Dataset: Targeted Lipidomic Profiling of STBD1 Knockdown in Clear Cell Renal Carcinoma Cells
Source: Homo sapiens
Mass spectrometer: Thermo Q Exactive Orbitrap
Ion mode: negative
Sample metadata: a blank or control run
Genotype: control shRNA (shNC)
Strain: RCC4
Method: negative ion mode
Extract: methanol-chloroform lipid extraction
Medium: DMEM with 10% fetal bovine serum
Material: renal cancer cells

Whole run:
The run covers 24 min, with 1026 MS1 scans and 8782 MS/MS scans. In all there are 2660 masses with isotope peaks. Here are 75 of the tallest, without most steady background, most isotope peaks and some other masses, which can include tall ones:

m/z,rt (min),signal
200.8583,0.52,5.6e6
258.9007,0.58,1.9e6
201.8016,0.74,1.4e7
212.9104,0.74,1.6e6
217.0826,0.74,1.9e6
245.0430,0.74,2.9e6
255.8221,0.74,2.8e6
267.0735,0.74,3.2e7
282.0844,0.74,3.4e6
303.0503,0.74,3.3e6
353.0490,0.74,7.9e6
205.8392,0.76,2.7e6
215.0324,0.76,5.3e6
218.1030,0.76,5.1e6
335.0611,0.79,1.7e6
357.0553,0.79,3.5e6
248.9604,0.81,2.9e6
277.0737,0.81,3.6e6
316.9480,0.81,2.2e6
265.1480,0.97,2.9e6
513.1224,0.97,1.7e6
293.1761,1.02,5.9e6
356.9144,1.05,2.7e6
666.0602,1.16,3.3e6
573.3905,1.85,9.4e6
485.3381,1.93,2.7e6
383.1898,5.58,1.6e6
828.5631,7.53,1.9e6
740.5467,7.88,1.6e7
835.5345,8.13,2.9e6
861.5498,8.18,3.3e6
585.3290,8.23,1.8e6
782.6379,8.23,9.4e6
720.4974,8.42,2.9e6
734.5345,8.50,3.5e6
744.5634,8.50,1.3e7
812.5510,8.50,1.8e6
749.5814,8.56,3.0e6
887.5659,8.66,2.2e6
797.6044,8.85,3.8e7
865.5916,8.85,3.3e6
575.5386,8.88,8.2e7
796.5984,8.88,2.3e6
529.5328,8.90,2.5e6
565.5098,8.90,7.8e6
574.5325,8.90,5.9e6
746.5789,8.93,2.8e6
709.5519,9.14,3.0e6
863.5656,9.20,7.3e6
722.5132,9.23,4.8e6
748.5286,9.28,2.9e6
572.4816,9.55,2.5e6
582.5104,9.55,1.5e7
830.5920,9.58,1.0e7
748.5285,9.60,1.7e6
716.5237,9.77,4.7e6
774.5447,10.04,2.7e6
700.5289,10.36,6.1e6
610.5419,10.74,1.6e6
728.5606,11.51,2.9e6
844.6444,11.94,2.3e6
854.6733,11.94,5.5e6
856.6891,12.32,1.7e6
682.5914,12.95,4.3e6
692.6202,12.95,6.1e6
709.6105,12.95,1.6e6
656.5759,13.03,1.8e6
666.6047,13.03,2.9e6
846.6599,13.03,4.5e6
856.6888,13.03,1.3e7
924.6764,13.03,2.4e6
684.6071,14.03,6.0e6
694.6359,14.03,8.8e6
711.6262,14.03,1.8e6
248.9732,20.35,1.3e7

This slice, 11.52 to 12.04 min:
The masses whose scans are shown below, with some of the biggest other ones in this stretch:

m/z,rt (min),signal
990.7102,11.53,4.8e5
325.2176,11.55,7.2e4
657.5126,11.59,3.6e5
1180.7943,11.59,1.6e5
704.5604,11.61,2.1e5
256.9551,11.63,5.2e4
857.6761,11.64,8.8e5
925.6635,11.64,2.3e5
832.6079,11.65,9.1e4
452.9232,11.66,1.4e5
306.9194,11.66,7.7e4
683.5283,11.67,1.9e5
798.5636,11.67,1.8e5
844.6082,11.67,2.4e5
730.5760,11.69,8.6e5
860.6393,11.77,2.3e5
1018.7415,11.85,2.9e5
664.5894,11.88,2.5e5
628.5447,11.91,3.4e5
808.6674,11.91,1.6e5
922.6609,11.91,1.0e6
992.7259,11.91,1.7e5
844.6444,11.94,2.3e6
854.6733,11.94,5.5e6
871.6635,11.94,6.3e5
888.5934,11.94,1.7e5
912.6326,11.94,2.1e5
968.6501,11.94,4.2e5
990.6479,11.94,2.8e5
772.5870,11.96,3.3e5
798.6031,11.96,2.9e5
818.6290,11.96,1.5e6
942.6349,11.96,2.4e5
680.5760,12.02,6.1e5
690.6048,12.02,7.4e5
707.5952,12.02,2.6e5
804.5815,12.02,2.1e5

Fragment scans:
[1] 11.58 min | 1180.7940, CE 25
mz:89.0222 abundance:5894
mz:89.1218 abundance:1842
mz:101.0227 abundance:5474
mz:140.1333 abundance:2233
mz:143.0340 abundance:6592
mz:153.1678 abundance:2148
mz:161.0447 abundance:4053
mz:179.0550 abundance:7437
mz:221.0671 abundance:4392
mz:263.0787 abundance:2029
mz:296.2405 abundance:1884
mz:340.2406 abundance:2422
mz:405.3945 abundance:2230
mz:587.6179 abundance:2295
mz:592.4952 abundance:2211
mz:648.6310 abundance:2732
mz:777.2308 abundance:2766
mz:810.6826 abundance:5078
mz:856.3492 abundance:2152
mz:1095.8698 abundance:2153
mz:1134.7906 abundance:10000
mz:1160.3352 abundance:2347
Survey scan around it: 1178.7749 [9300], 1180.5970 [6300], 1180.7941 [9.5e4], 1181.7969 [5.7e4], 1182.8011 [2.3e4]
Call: Ion formula C61H114NO20-; adduct and structure open.

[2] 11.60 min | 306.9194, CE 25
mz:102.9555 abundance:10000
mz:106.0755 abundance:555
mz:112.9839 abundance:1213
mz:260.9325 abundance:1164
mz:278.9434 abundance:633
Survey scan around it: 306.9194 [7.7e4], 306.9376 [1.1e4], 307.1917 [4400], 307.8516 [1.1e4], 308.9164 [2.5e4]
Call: Reads as inorganic or metal-containing ion. (p = 0.80)

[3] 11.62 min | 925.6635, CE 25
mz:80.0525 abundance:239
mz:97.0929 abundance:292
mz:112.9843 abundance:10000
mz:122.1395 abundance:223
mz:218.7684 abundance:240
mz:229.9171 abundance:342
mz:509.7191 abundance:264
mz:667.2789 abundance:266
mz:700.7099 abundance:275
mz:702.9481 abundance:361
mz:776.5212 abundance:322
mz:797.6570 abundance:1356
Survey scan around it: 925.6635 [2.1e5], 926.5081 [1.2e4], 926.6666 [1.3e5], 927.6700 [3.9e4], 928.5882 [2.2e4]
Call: Ion formula C49H95N2NaO10P-; adduct and structure open. Another ion of the same compound would help confirm this.

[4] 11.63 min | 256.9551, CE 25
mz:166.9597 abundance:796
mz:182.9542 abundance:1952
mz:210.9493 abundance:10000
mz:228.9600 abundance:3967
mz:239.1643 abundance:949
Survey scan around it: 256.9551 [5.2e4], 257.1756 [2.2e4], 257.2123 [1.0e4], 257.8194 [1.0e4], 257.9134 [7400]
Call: Reads as inorganic or metal-containing ion. (p = 0.80)

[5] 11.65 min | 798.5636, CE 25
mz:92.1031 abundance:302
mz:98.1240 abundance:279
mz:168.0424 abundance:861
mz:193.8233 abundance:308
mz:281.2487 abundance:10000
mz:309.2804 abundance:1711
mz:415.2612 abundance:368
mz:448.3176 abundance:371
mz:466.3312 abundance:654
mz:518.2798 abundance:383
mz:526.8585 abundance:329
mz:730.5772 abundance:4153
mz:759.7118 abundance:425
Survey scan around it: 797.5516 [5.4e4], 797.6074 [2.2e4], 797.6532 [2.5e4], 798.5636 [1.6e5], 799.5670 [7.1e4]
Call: Likely the lipid PE O-36:1 (C41H82NO7P, [M-H+HCOONa]-). Another ion of the same compound would help confirm this. (p = 0.76).
Fragment ions:
281.2487 C18H33O2-
309.2804 C20H37O2-
466.3312 C23H49NO6P-
730.5772 C41H81NO7P- loss of CHNaO2

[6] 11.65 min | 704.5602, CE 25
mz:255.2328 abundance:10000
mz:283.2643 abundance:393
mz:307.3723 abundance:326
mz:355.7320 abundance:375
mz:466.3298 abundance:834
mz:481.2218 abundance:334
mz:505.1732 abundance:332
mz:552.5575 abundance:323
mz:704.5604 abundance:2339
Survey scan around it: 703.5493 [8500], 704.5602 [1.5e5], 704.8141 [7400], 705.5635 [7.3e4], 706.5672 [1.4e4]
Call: Ion formula C39H79NO7P-; adduct and structure open. (p = 0.92). Likely class: Glycerophospholipids. A better scan would help confirm this.
Fragment ions:
255.2328 C16H31O2-
466.3298 C23H49NO6P-
704.5604 precursor

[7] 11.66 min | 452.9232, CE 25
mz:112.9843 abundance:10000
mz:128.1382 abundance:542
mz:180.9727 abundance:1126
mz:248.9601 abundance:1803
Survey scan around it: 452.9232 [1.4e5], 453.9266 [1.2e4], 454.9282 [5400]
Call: Reads as inorganic or metal-containing ion. (p = 0.80)

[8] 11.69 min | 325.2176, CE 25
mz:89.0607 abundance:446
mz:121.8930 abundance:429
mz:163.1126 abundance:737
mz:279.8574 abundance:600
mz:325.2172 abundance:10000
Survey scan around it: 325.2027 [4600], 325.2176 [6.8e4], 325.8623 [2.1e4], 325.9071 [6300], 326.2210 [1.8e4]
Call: Ion formula probably C22H29O2-. (p = 0.64).
Fragment ions:
163.1126 C11H15O-
325.2172 precursor

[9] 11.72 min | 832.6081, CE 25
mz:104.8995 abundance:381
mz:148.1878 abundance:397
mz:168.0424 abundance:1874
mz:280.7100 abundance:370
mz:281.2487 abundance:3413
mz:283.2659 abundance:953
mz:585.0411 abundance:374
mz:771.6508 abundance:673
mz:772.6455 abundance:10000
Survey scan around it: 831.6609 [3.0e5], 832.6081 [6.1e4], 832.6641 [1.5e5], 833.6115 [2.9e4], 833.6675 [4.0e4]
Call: Ion formula probably C45H87NO10P-. A better scan would help confirm this. Some main peaks are unassigned, so the spectrum may be mixed. The spectrum may be mixed.

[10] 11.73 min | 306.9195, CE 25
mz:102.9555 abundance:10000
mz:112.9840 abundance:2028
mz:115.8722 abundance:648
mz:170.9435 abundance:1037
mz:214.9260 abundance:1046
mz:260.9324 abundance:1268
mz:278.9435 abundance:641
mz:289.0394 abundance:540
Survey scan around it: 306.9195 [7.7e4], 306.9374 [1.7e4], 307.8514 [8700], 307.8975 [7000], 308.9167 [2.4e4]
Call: Reads as inorganic or metal-containing ion. (p = 0.80)

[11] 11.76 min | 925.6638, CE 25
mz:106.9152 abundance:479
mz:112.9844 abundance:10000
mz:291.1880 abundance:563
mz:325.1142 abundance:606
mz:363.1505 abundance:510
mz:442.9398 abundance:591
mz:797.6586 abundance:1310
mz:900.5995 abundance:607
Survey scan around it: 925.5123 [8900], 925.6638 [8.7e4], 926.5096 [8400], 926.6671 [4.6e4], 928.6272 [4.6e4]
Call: Ion formula probably C49H95N2NaO10P-. Another ion of the same compound would help confirm this.

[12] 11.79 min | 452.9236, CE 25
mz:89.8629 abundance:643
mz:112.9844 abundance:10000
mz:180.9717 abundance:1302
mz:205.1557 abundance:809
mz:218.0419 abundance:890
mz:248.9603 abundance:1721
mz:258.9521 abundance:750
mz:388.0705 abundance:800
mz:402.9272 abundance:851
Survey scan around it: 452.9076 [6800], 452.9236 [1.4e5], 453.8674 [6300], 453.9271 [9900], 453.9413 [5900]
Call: Reads as inorganic or metal-containing ion. (p = 0.80)

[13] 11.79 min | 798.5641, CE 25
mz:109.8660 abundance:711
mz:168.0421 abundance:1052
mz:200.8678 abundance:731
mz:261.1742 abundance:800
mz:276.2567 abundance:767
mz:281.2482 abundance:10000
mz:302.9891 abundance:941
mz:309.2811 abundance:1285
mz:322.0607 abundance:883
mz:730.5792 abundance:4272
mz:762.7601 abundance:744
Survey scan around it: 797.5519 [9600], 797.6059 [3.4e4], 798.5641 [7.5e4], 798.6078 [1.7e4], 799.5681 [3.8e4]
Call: A weak lead: PE O-36:1, C41H82NO7P, [M-H+HCOONa]-. Another ion of the same compound would help confirm this. (p = 0.66).
Fragment ions:
281.2482 C18H33O2-

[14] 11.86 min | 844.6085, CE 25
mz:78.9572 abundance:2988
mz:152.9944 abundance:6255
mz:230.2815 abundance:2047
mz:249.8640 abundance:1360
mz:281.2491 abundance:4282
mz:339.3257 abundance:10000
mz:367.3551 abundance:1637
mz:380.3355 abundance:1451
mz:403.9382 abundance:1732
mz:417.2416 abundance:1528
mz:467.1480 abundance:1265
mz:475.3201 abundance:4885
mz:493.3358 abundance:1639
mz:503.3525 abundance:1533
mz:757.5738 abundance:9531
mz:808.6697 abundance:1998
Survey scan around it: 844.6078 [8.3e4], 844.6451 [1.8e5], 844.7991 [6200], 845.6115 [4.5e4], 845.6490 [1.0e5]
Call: Ion formula C46H87NO10P-; adduct and structure open. (p = 0.99). Likely class: Glycerophospholipids.
Fragment ions:
281.2491 C18H33O2-
339.3257 C22H43O2-
417.2416 C21H38O6P-
475.3201 C25H48O6P-
757.5738 C43H82O8P- loss of C3H5NO2

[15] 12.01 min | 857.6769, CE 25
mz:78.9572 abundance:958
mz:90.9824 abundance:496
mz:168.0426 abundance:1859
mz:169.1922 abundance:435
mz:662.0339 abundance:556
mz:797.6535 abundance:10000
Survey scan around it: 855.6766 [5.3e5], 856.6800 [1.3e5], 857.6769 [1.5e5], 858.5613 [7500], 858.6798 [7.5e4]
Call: [M+HCOO]- of SM 42:2;O2, C47H93N2O6P (rule-based lipid annotation).
Fragment ions:
168.0426 C4H11NO4P-
797.6535 C46H90N2O6P- loss of C2H4O2

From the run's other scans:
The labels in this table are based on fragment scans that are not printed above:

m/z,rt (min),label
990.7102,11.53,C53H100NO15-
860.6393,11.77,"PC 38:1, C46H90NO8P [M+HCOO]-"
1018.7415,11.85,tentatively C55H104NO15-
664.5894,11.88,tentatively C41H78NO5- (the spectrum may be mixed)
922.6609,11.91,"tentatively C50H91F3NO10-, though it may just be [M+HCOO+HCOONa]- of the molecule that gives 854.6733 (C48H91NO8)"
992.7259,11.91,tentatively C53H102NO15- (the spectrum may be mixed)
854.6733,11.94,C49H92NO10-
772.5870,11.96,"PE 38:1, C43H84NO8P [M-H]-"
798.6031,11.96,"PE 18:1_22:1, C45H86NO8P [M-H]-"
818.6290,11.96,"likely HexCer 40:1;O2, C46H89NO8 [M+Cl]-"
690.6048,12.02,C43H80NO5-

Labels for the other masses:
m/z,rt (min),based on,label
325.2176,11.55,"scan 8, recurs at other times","tentatively C22H29O2- (perhaps background, or a peak's tail)"
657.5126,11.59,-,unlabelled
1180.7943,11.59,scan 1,probably C61H114NO20-
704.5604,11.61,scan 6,probably C39H79NO7P-
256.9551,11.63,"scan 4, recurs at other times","probably an inorganic or metal-containing ion (perhaps background, or a peak's tail)"
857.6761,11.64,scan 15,"SM 42:2;O2, C47H93N2O6P [M+HCOO]-"
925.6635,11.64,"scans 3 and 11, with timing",probably [M+HCOO+HCOONa]- of the molecule that gives 857.6761 (SM 42:2;O2)
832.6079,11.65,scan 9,tentatively C45H87NO10P- (the spectrum may be mixed)
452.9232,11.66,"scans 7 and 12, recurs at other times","probably an inorganic or metal-containing ion (perhaps background, or a peak's tail)"
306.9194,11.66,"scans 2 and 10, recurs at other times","probably an inorganic or metal-containing ion (perhaps background, or a peak's tail)"
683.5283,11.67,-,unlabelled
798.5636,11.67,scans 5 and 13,"likely PE O-36:1, C41H82NO7P [M-H+HCOONa]-"
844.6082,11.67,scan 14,C46H87NO10P-
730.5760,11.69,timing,probably [M-H]- of the molecule that gives 798.5636 (likely PE O-36:1)
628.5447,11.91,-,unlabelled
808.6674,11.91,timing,probably [M-H]- of the molecule that gives 854.6733 (C48H91NO8)
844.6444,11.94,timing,probably [M+Cl]- of the molecule that gives 854.6733 (C48H91NO8)
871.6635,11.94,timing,probably [M+NO3]- of the molecule that gives 854.6733 (C48H91NO8)
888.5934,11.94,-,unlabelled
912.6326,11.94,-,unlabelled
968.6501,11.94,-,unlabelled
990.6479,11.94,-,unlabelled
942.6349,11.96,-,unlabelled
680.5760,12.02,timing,probably [M+Cl]- of the molecule that gives 690.6048 (C42H79NO3)
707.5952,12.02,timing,probably [M+NO3]- of the molecule that gives 690.6048 (C42H79NO3)
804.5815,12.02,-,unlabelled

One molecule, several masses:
- At 11.64 min, 2 masses probably come from one molecule, SM 42:2;O2 (C47H93N2O6P): 857.6761 [M+HCOO]- and 925.6635 [M+HCOO+HCOONa]-.
- At 11.67 min, 2 masses probably come from one molecule, likely PE O-36:1 (C41H82NO7P): 798.5636 [M-H+HCOONa]- and 730.5760 [M-H]-.
- At 11.94 min, 4 masses probably come from one molecule, C48H91NO8: 854.6733 [M+HCOO]-, 808.6674 [M-H]-, 844.6444 [M+Cl]- and 871.6635 [M+NO3]-.
- At 12.02 min, 3 masses probably come from one molecule, C42H79NO3: 690.6048 [M+HCOO]-, 680.5760 [M+Cl]- and 707.5952 [M+NO3]-.